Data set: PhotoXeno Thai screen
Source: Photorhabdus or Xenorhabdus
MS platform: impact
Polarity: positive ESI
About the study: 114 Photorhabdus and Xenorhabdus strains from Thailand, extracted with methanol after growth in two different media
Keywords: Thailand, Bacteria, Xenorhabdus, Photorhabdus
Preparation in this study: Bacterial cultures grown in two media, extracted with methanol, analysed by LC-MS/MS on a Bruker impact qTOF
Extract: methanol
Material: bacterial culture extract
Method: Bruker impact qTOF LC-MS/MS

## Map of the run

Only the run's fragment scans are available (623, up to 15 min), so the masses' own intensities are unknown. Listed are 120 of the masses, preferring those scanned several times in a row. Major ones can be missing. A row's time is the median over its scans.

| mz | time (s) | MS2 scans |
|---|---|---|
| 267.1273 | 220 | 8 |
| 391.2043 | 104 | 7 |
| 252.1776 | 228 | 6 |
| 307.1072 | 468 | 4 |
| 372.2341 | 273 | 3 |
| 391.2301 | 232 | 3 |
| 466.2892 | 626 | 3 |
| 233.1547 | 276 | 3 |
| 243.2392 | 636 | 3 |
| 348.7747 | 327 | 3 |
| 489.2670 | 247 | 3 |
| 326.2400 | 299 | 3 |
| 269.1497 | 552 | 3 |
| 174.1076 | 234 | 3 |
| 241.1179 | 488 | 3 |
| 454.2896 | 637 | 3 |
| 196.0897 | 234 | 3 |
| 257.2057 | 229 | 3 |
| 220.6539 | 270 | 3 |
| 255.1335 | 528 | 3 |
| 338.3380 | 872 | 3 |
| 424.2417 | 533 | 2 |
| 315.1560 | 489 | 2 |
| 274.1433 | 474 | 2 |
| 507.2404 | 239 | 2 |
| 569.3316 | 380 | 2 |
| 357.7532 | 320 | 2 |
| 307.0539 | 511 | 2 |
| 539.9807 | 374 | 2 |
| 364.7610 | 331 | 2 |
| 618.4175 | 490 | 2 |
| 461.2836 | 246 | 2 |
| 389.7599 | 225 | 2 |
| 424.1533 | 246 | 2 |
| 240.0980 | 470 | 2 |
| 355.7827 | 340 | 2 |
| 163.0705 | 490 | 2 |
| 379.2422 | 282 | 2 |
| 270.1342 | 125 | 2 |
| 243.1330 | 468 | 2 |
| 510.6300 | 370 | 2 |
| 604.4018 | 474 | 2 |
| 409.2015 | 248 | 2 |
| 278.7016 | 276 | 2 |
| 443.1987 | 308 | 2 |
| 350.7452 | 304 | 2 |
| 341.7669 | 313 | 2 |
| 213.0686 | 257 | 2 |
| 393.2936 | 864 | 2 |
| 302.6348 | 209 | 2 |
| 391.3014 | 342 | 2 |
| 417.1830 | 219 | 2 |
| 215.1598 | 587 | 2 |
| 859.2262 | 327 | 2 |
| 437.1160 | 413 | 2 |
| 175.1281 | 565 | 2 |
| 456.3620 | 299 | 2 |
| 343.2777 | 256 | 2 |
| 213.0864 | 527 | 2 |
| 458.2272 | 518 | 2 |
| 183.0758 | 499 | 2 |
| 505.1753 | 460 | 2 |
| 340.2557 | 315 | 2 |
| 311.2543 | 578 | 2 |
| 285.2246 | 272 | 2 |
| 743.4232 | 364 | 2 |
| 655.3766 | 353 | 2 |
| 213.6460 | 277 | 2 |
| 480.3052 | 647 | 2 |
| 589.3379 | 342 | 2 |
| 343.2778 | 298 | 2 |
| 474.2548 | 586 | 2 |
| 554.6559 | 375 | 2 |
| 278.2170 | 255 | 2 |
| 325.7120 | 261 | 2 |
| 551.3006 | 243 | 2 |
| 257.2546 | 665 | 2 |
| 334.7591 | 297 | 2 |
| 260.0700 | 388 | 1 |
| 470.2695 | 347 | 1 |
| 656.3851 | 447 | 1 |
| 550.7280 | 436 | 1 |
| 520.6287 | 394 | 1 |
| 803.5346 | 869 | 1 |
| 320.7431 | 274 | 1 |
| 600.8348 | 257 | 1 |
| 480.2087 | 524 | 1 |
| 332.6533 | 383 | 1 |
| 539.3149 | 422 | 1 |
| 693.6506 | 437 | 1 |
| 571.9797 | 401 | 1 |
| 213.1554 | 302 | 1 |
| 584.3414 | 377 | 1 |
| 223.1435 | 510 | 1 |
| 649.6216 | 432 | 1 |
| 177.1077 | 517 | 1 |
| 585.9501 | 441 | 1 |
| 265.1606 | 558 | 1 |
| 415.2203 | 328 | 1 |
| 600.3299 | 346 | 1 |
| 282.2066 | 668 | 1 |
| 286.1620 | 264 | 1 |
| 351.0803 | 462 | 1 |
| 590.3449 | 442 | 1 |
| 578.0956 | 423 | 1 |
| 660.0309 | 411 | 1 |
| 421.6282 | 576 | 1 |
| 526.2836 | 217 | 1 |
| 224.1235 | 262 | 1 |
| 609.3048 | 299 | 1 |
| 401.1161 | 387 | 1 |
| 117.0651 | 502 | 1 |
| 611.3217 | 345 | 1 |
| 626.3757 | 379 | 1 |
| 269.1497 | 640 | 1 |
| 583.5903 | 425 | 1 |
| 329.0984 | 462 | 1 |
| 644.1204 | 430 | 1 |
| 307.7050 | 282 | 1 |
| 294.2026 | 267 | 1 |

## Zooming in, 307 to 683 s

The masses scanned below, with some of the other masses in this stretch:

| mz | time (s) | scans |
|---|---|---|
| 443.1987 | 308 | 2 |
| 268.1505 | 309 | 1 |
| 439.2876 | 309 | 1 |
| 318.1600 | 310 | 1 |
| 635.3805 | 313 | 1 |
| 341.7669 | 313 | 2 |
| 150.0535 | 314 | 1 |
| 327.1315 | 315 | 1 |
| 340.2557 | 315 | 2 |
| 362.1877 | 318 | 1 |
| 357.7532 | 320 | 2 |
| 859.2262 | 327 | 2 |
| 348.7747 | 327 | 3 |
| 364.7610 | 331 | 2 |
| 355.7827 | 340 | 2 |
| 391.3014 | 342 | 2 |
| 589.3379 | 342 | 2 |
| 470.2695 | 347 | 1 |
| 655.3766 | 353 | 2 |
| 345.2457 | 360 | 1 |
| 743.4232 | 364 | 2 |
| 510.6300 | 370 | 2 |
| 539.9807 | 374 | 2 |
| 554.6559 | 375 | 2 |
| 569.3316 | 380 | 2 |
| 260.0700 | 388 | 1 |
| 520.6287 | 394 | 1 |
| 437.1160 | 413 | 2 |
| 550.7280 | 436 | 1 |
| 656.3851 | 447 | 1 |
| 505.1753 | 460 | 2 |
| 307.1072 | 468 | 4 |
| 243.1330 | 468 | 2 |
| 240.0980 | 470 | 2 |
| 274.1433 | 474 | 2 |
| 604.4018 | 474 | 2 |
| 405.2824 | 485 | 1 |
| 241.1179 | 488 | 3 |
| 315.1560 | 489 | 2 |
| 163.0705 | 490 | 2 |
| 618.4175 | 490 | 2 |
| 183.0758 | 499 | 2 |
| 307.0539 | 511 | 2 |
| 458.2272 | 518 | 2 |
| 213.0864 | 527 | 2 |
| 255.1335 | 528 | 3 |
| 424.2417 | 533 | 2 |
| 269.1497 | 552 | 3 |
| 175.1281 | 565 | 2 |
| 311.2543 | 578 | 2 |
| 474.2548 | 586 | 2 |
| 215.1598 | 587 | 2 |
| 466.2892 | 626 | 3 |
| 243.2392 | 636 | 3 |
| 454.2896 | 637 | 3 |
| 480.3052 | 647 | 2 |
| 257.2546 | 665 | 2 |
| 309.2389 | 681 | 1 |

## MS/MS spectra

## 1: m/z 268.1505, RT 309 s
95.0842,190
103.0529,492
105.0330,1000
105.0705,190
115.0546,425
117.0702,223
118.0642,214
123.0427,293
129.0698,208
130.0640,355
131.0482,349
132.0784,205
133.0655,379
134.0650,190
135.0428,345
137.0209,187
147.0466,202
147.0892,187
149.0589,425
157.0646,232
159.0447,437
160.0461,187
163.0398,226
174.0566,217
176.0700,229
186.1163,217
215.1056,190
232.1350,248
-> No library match. Formula candidates: C14H22NO4+, score 0.12.

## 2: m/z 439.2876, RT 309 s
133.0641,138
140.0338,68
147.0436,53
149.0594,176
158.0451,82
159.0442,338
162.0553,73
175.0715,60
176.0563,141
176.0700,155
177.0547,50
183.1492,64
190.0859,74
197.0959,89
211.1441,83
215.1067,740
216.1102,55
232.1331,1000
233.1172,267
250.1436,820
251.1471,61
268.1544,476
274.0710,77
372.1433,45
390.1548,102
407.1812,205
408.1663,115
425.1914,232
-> Ion formula probably C22H39N4O5+.
Peak formulas, by exact mass:
  m/z 133.0641 C9H9O+
  m/z 140.0338 C6H6NO3+
  m/z 147.0436 C9H7O2+
  m/z 149.0594 C9H9O2+
  m/z 158.0451 C6H8NO4+
  m/z 159.0442 C10H7O2+
  m/z 162.0553 C9H8NO2+
  m/z 175.0715 C6H11N2O4+
  m/z 176.0700 C10H10NO2+
  m/z 177.0547 C10H9O3+
  m/z 183.1492 C10H19N2O+
  m/z 190.0859 C11H12NO2+
  m/z 197.0959 C14H13O+
  m/z 211.1441 C11H19N2O2+
  m/z 215.1067 C14H15O2+
  m/z 232.1331 C14H18NO2+
  m/z 233.1172 C14H17O3+
  m/z 250.1436 C14H20NO3+ (C8H19N3O2 lost)
  m/z 268.1544 C14H22NO4+ (C8H17N3O lost)

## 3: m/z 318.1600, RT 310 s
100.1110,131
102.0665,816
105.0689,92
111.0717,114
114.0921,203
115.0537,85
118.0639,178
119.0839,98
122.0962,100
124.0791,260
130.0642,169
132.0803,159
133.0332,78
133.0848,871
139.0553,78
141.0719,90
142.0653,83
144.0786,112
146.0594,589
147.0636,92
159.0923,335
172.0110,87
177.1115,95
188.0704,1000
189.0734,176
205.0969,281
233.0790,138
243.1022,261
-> Ion formula probably C13H24N3O6+. The call may need more than this one scan.
Peak formulas, by exact mass:
  m/z 100.1110 C6H14N+
  m/z 102.0665 C3H8N3O+
  m/z 105.0689 C8H9+
  m/z 114.0921 C6H12NO+
  m/z 115.0537 C9H7+
  m/z 118.0639 C8H8N+
  m/z 119.0839 C9H11+ (C4H13N3O6 lost)
  m/z 122.0962 C8H12N+ (C5H12N2O6 lost)
  m/z 130.0642 C9H8N+
  m/z 132.0803 C9H10N+
  m/z 139.0553 C11H7+
  m/z 142.0653 C10H8N+
  m/z 144.0786 C10H10N+
  m/z 146.0594 C9H8NO+
  m/z 159.0923 C10H11N2+
  m/z 188.0704 C11H10NO2+
  m/z 205.0969 C11H13N2O2+

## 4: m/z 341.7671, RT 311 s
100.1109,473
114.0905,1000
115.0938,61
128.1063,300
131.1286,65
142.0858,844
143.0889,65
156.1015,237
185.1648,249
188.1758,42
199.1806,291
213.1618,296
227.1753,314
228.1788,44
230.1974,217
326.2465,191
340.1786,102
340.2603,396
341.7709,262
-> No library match. No formula scored well. Small ions: 131.1286 C5H15N4+, 100.1109 C6H14N+.

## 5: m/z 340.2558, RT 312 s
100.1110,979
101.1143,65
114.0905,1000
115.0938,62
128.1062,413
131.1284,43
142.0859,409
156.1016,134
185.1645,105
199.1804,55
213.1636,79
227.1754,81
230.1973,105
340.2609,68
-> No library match. Formula candidates: C18H34N3O3+, score 0.25. Small ions: 100.1110 C6H14N+.

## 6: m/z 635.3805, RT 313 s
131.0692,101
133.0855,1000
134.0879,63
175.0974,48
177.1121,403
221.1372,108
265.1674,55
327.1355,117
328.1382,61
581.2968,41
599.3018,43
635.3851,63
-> Tentatively HO-PEG14-OH, OCCOCCOCCOCCOCCOCCOCCOCCOCCOCCOCCOCCOCCOCCO (C28H58O15, [M+H]+). Likely class: Organooxygen compounds.
Structure candidates for C28H58O15 [M+H]+, most likely first:
  HO-PEG14-OH, OCCOCCOCCOCCOCCOCCOCCOCCOCCOCCOCCOCCOCCOCCO (0.56)
  something else (0.44)
Peak formulas, by exact mass:
  m/z 131.0692 C6H11O3+
  m/z 175.0974 C8H15O4+
  m/z 221.1372 C10H21O5+
  m/z 635.3851 precursor

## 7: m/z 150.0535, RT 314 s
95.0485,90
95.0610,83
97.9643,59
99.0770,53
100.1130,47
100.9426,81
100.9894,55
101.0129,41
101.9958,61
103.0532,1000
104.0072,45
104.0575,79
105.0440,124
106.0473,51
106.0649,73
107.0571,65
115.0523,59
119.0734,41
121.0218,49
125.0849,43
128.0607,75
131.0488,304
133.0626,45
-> Ion formula probably C8H8NO2+.

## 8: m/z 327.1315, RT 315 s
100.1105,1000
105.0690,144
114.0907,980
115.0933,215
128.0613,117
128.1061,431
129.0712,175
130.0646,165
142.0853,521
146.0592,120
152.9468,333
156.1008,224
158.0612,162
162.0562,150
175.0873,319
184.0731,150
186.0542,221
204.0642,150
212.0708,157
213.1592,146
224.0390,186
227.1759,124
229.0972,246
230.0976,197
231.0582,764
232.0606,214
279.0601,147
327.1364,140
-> Ion formula probably C13H24N2NaO4S+. This ion alone may not settle the call.
Peak formulas, by exact mass:
  m/z 100.1105 C6H14N+
  m/z 105.0690 C8H9+
  m/z 114.0907 C6H12NO+
  m/z 128.1061 C7H14NO+ (C6H10NNaO3S lost)
  m/z 129.0712 C7H13S+ (C6H11N2NaO4 lost)
  m/z 130.0646 C9H8N+
  m/z 142.0853 C7H12NO2+ (C6H12NNaO2S lost)
  m/z 146.0592 C9H8NO+
  m/z 156.1008 C8H14NO2+ (C5H10NNaO2S lost)
  m/z 162.0562 C6H12NO2S+ (C7H12NNaO2 lost)
  m/z 186.0542 C6H13NNaO2S+ (C7H11NO2 lost)
  m/z 213.1592 C11H21N2O2+ (C2H3NaO2S lost)
  m/z 227.1759 C12H23N2O2+ (CHNaO2S lost)
  m/z 327.1364 precursor

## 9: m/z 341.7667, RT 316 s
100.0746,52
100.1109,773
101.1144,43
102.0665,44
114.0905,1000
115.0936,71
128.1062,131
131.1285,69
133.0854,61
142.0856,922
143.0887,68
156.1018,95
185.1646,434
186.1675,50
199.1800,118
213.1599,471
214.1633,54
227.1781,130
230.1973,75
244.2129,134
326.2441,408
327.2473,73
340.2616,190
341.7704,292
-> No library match. No formula scored well. Small ions: 131.1285 C5H15N4+, 100.1109 C6H14N+.

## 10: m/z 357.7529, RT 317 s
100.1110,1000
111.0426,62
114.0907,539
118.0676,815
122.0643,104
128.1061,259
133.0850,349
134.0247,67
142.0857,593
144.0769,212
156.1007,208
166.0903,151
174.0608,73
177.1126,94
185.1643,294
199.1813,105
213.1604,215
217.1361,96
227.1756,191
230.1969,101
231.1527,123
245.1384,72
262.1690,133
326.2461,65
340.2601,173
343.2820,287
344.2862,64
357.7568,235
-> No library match. No formula scored well. Small ions: 100.1110 C6H14N+.

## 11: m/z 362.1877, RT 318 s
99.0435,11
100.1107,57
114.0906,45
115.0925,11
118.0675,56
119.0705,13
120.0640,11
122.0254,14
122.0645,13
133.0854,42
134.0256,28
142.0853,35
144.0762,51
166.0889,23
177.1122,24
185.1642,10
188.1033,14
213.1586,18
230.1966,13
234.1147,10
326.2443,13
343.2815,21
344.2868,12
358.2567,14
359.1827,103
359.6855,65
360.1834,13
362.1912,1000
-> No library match. No formula scored well. Small ions: 120.0640 C4H10NO3+, 100.1107 C6H14N+.

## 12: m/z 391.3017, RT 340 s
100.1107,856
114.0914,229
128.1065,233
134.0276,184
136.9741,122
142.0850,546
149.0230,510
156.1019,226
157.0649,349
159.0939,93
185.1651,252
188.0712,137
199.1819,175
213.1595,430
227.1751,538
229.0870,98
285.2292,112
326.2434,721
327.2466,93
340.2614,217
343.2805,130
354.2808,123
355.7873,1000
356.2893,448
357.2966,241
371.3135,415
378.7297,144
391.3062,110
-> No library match. No formula scored well. Small ions: 100.1107 C6H14N+.

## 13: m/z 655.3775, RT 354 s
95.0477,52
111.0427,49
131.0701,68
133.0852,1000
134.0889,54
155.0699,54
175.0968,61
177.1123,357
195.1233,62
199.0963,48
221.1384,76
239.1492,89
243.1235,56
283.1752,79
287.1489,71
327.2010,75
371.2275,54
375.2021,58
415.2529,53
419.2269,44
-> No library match. Formula candidates: C38H55O9+, score 0.30.

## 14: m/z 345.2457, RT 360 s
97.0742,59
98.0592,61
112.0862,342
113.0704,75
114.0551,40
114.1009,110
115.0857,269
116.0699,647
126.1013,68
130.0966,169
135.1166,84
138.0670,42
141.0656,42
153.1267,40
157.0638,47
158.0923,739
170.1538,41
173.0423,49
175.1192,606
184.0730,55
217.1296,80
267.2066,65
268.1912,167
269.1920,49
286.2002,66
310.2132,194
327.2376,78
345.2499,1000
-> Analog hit: 3-hydroxynonanoyl arginine | CCCCCCC(O)CC(=O)NC(CCCNC(=N)N)C(=O)O | [M+H]+ | delta +14.0157 | +CH2. (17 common, 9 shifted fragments) Ion C16H33N4O4+, neutral C16H32N4O4. Treat the relationship as a lead only.
Peak formulas, by exact mass:
  m/z 97.0742 C5H9N2+
  m/z 98.0592 C5H8NO+
  m/z 112.0862 C5H10N3+
  m/z 113.0704 C5H9N2O+
  m/z 114.0551 C5H8NO2+
  m/z 114.1009 C5H12N3+
  m/z 115.0857 C5H11N2O+
  m/z 116.0699 C5H10NO2+
  m/z 126.1013 C6H12N3+
  m/z 130.0966 C5H12N3O+
  m/z 135.1166 C10H15+
  m/z 141.0656 C6H9N2O2+
  m/z 153.1267 C10H17O+ (C6H16N4O3 lost)
  m/z 158.0923 C6H12N3O2+ (C10H21NO2 lost)
  m/z 170.1538 C10H20NO+ (C6H13N3O3 lost)
  m/z 267.2066 C15H27N2O2+ (CH6N2O2 lost)
  m/z 268.1912 C15H26NO3+ (CH7N3O lost)
  m/z 286.2002 C15H28NO4+ (CH5N3 lost)
  m/z 310.2132 C16H28N3O3+ (H2O + NH3 lost)
  m/z 327.2376 C16H31N4O3+ (H2O lost)
  m/z 345.2499 precursor

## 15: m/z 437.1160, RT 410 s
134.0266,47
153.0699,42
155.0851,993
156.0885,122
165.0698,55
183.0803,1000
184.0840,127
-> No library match. Formula candidates: C20H25N2O5S2+, score 0.10.

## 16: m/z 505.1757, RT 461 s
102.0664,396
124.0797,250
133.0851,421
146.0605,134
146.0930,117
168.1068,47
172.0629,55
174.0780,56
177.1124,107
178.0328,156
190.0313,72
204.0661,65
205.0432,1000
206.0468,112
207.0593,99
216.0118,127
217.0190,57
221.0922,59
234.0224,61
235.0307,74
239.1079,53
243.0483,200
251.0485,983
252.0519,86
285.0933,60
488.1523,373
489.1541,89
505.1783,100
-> C28H29N2O5S+; most likely C28H28N2O5S as [M+H]+. No structure assigned. A better scan would help confirm this.
Peak formulas, by exact mass:
  m/z 146.0605 C9H8NO+
  m/z 178.0328 C9H8NOS+
  m/z 190.0313 C10H8NOS+
  m/z 205.0432 C10H9N2OS+
  m/z 207.0593 C10H11N2OS+
  m/z 216.0118 C11H6NO2S+
  m/z 234.0224 C11H8NO3S+
  m/z 243.0483 C14H11O2S+
  m/z 285.0933 C17H17O2S+
  m/z 488.1523 C28H26NO5S+ (NH3 lost)
  m/z 505.1783 precursor

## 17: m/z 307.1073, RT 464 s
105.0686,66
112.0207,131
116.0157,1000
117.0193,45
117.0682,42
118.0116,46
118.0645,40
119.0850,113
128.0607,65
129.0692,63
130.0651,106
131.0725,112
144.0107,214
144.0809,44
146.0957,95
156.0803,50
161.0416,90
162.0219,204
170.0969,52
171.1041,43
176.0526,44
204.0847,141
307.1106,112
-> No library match. Formula candidates: C15H19N2O3S+, score 0.10.

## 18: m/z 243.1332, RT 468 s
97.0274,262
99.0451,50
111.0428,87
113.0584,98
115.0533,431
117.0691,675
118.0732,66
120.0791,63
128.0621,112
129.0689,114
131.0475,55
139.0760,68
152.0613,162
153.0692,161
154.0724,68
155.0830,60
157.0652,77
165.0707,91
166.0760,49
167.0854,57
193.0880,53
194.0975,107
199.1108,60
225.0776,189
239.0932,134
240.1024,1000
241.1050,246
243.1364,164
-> Ion formula probably C16H19O2+. A better scan would help confirm this.
Peak formulas, by exact mass:
  m/z 97.0274 C5H5O2+ (C11H14 lost)
  m/z 99.0451 C5H7O2+ (C11H12 lost)
  m/z 111.0428 C6H7O2+ (C10H12 lost)
  m/z 113.0584 C6H9O2+ (C10H10 lost)
  m/z 115.0533 C9H7+ (C7H12O2 lost)
  m/z 117.0691 C9H9+ (C7H10O2 lost)
  m/z 129.0689 C10H9+ (C6H10O2 lost)
  m/z 131.0475 C9H7O+ (C7H12O lost)
  m/z 139.0760 C8H11O2+ (C8H8 lost)
  m/z 153.0692 C12H9+ (C4H10O2 lost)
  m/z 155.0830 C12H11+ (C4H8O2 lost)
  m/z 157.0652 C11H9O+ (C5H10O lost)
  m/z 165.0707 C13H9+
  m/z 167.0854 C13H11+ (C3H8O2 lost)
  m/z 199.1108 C14H15O+ (C2H4O lost)
  m/z 243.1364 precursor

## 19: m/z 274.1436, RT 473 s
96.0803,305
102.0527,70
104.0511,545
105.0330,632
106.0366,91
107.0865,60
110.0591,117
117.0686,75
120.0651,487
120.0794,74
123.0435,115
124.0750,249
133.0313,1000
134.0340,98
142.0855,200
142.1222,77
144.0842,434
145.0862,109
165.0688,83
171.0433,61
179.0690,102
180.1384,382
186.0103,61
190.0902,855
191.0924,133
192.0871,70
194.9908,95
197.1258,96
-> Ion formula probably C16H20NO3+. A better scan would help confirm this. Much of the strong signal is not assigned to this ion.

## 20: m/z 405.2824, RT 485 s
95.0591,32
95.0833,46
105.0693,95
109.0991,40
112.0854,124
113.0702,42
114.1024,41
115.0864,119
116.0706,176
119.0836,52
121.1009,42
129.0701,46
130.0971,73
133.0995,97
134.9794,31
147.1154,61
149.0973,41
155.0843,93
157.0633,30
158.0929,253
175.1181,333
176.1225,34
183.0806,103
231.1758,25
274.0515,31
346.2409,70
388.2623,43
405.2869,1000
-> C22H37N4O3+; most likely C22H36N4O3 as [M+H]+. No structure assigned. Likely class: Carboxylic acids and derivatives.
Peak formulas, by exact mass:
  m/z 95.0591 C5H7N2+
  m/z 95.0833 C7H11+
  m/z 105.0693 C8H9+
  m/z 109.0991 C8H13+
  m/z 112.0854 C5H10N3+
  m/z 113.0702 C5H9N2O+
  m/z 114.1024 C5H12N3+
  m/z 115.0864 C5H11N2O+
  m/z 116.0706 C5H10NO2+
  m/z 119.0836 C9H11+
  m/z 121.1009 C9H13+
  m/z 129.0701 C10H9+
  m/z 130.0971 C5H12N3O+
  m/z 147.1154 C11H15+
  m/z 155.0843 C12H11+
  m/z 157.0633 C11H9O+
  m/z 175.1181 C6H15N4O2+
  m/z 183.0806 C13H11O+
  m/z 405.2869 precursor

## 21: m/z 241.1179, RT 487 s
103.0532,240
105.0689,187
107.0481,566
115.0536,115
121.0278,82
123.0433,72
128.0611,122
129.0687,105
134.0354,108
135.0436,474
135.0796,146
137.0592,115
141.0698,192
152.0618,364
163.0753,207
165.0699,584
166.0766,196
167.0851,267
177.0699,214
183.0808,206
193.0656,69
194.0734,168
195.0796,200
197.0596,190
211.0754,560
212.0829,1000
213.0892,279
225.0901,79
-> Ion formula probably C16H17O2+. Possibly formed in the source.
Peak formulas, by exact mass:
  m/z 103.0532 C8H7+ (C8H10O2 lost)
  m/z 105.0689 C8H9+ (C8H8O2 lost)
  m/z 107.0481 C7H7O+ (C9H10O lost)
  m/z 115.0536 C9H7+ (C7H10O2 lost)
  m/z 121.0278 C7H5O2+ (C9H12 lost)
  m/z 123.0433 C7H7O2+ (C9H10 lost)
  m/z 129.0687 C10H9+ (C6H8O2 lost)
  m/z 135.0436 C8H7O2+ (C8H10 lost)
  m/z 135.0796 C9H11O+ (C7H6O lost)
  m/z 137.0592 C8H9O2+ (C8H8 lost)
  m/z 141.0698 C11H9+ (C5H8O2 lost)
  m/z 163.0753 C10H11O2+ (C6H6 lost)
  m/z 165.0699 C13H9+ (C3H8O2 lost)
  m/z 167.0851 C13H11+ (C3H6O2 lost)
  m/z 177.0699 C14H9+
  m/z 183.0808 C13H11O+ (C3H6O lost)
  m/z 193.0656 C14H9O+
  m/z 195.0796 C14H11O+ (C2H6O lost)
  m/z 197.0596 C13H9O2+ (C3H8 lost)
  m/z 211.0754 C14H11O2+ (C2H6 lost)
  m/z 225.0901 C15H13O2+ (CH4 lost)

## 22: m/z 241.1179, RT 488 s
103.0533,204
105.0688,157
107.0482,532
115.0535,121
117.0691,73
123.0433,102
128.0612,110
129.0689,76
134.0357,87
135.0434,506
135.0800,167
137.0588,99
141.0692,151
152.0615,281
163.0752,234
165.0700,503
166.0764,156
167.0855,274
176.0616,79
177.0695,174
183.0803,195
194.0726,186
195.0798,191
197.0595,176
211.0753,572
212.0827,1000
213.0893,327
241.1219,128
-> Ion formula probably C16H17O2+. Possibly formed in the source.
Peak formulas, by exact mass:
  m/z 103.0533 C8H7+ (C8H10O2 lost)
  m/z 105.0688 C8H9+ (C8H8O2 lost)
  m/z 107.0482 C7H7O+ (C9H10O lost)
  m/z 115.0535 C9H7+ (C7H10O2 lost)
  m/z 117.0691 C9H9+ (C7H8O2 lost)
  m/z 123.0433 C7H7O2+ (C9H10 lost)
  m/z 129.0689 C10H9+ (C6H8O2 lost)
  m/z 135.0434 C8H7O2+ (C8H10 lost)
  m/z 135.0800 C9H11O+ (C7H6O lost)
  m/z 137.0588 C8H9O2+ (C8H8 lost)
  m/z 141.0692 C11H9+ (C5H8O2 lost)
  m/z 163.0752 C10H11O2+ (C6H6 lost)
  m/z 165.0700 C13H9+ (C3H8O2 lost)
  m/z 167.0855 C13H11+ (C3H6O2 lost)
  m/z 177.0695 C14H9+
  m/z 183.0803 C13H11O+ (C3H6O lost)
  m/z 195.0798 C14H11O+ (C2H6O lost)
  m/z 197.0595 C13H9O2+ (C3H8 lost)
  m/z 211.0753 C14H11O2+ (C2H6 lost)
  m/z 213.0893 C14H13O2+ (C2H4 lost)
  m/z 241.1219 precursor

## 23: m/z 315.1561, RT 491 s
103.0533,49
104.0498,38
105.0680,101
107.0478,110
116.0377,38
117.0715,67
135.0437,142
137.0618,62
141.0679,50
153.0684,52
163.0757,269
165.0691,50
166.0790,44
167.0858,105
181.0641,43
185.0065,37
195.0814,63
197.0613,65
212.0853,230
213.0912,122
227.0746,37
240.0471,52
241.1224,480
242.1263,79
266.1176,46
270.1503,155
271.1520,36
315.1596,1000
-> Probably not a sample metabolite as such: calcium adduct ion, CaC13H27N2O4+.

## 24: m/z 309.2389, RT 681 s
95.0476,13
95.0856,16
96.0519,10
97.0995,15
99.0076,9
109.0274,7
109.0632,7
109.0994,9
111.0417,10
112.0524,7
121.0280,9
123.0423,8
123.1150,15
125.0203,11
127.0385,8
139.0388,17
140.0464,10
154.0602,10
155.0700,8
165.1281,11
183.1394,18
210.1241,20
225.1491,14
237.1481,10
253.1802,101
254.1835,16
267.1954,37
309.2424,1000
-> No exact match. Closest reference: Photopyrone A, CCCCCCc1c(O)cc(CC(C)C)oc1=O ([M+H]+ 253.1798), shifted by +56.0626 (+C4H8). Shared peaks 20, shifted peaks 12. Likely C19H32O3, observed as [M+H]+. The scaffold is a hypothesis.
Peak formulas, by exact mass:
  m/z 95.0476 C6H7O+
  m/z 95.0856 C7H11+
  m/z 99.0076 C4H3O3+
  m/z 109.0274 C6H5O2+
  m/z 109.0632 C7H9O+
  m/z 109.0994 C8H13+
  m/z 111.0417 C6H7O2+ (C13H26O lost)
  m/z 121.0280 C7H5O2+
  m/z 123.0423 C7H7O2+ (C12H26O lost)
  m/z 127.0385 C6H7O3+ (C13H26 lost)
  m/z 139.0388 C7H7O3+ (C12H26 lost)
  m/z 155.0700 C8H11O3+ (C11H22 lost)
  m/z 165.1281 C11H17O+ (C8H16O2 lost)
  m/z 225.1491 C13H21O3+ (C6H12 lost)
  m/z 237.1481 C14H21O3+ (C5H12 lost)
  m/z 253.1802 C15H25O3+ (C4H8 lost)
  m/z 267.1954 C16H27O3+ (C3H6 lost)
  m/z 309.2424 precursor

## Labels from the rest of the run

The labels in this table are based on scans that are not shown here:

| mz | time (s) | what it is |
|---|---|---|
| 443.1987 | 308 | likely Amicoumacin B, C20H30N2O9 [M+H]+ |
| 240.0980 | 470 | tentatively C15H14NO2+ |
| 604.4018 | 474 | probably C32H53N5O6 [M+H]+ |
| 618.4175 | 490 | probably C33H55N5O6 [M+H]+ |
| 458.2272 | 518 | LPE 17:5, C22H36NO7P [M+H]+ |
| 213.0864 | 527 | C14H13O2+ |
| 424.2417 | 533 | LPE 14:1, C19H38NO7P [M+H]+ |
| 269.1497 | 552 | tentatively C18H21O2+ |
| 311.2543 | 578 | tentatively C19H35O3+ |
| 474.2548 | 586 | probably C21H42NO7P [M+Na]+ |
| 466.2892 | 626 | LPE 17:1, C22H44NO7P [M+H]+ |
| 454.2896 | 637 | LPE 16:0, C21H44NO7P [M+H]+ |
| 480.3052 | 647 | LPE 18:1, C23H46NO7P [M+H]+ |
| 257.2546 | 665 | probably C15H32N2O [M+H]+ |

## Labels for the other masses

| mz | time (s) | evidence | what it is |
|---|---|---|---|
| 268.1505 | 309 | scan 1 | unlabelled |
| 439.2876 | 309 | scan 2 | tentatively C22H39N4O5+ |
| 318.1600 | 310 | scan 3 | tentatively C13H24N3O6+ |
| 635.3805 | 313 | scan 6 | tentatively HO-PEG14-OH, C28H58O15 [M+H]+, usually a lab contaminant |
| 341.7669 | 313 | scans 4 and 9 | unlabelled |
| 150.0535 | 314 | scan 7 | tentatively C8H8NO2+ |
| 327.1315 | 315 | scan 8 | tentatively C13H24N2NaO4S+ |
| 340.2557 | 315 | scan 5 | unlabelled |
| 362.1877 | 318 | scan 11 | unlabelled |
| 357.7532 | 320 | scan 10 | unlabelled |
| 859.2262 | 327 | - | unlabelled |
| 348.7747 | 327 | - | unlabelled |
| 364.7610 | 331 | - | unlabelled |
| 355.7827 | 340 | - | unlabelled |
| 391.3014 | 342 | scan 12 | unlabelled |
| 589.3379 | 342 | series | probably a PEG-type polymer or detergent, one of a series with steps of C2H4O |
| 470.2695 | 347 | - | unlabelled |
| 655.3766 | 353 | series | probably a PEG-type polymer or detergent, one of a series with steps of C2H4O |
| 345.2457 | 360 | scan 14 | probably C16H32N4O4 [M+H]+ |
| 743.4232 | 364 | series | probably a PEG-type polymer or detergent, one of a series with steps of C2H4O |
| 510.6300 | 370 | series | probably a PEG-type polymer or detergent, one of a series with steps of C2H4O |
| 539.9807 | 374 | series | probably a PEG-type polymer or detergent, one of a series with steps of C2H4O |
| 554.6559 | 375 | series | probably a PEG-type polymer or detergent, one of a series with steps of C2H4O |
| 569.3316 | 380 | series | probably a PEG-type polymer or detergent, one of a series with steps of C2H4O |
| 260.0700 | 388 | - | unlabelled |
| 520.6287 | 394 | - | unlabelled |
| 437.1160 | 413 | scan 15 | unlabelled |
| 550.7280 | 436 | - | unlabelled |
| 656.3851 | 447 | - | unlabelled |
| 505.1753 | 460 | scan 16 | probably C28H28N2O5S [M+H]+ |
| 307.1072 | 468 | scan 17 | unlabelled |
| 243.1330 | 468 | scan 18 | tentatively C16H19O2+ |
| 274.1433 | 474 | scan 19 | tentatively C16H20NO3+ (the spectrum may be mixed) |
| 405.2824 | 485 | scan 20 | probably C22H36N4O3 [M+H]+ |
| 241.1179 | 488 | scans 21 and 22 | tentatively C16H17O2+ |
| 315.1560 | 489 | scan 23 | probably a calcium adduct ion |
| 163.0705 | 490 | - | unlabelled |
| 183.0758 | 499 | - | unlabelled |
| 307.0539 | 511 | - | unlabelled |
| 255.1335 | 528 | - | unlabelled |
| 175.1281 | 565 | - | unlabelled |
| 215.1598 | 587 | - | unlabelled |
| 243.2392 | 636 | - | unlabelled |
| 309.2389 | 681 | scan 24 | probably C19H32O3 [M+H]+ |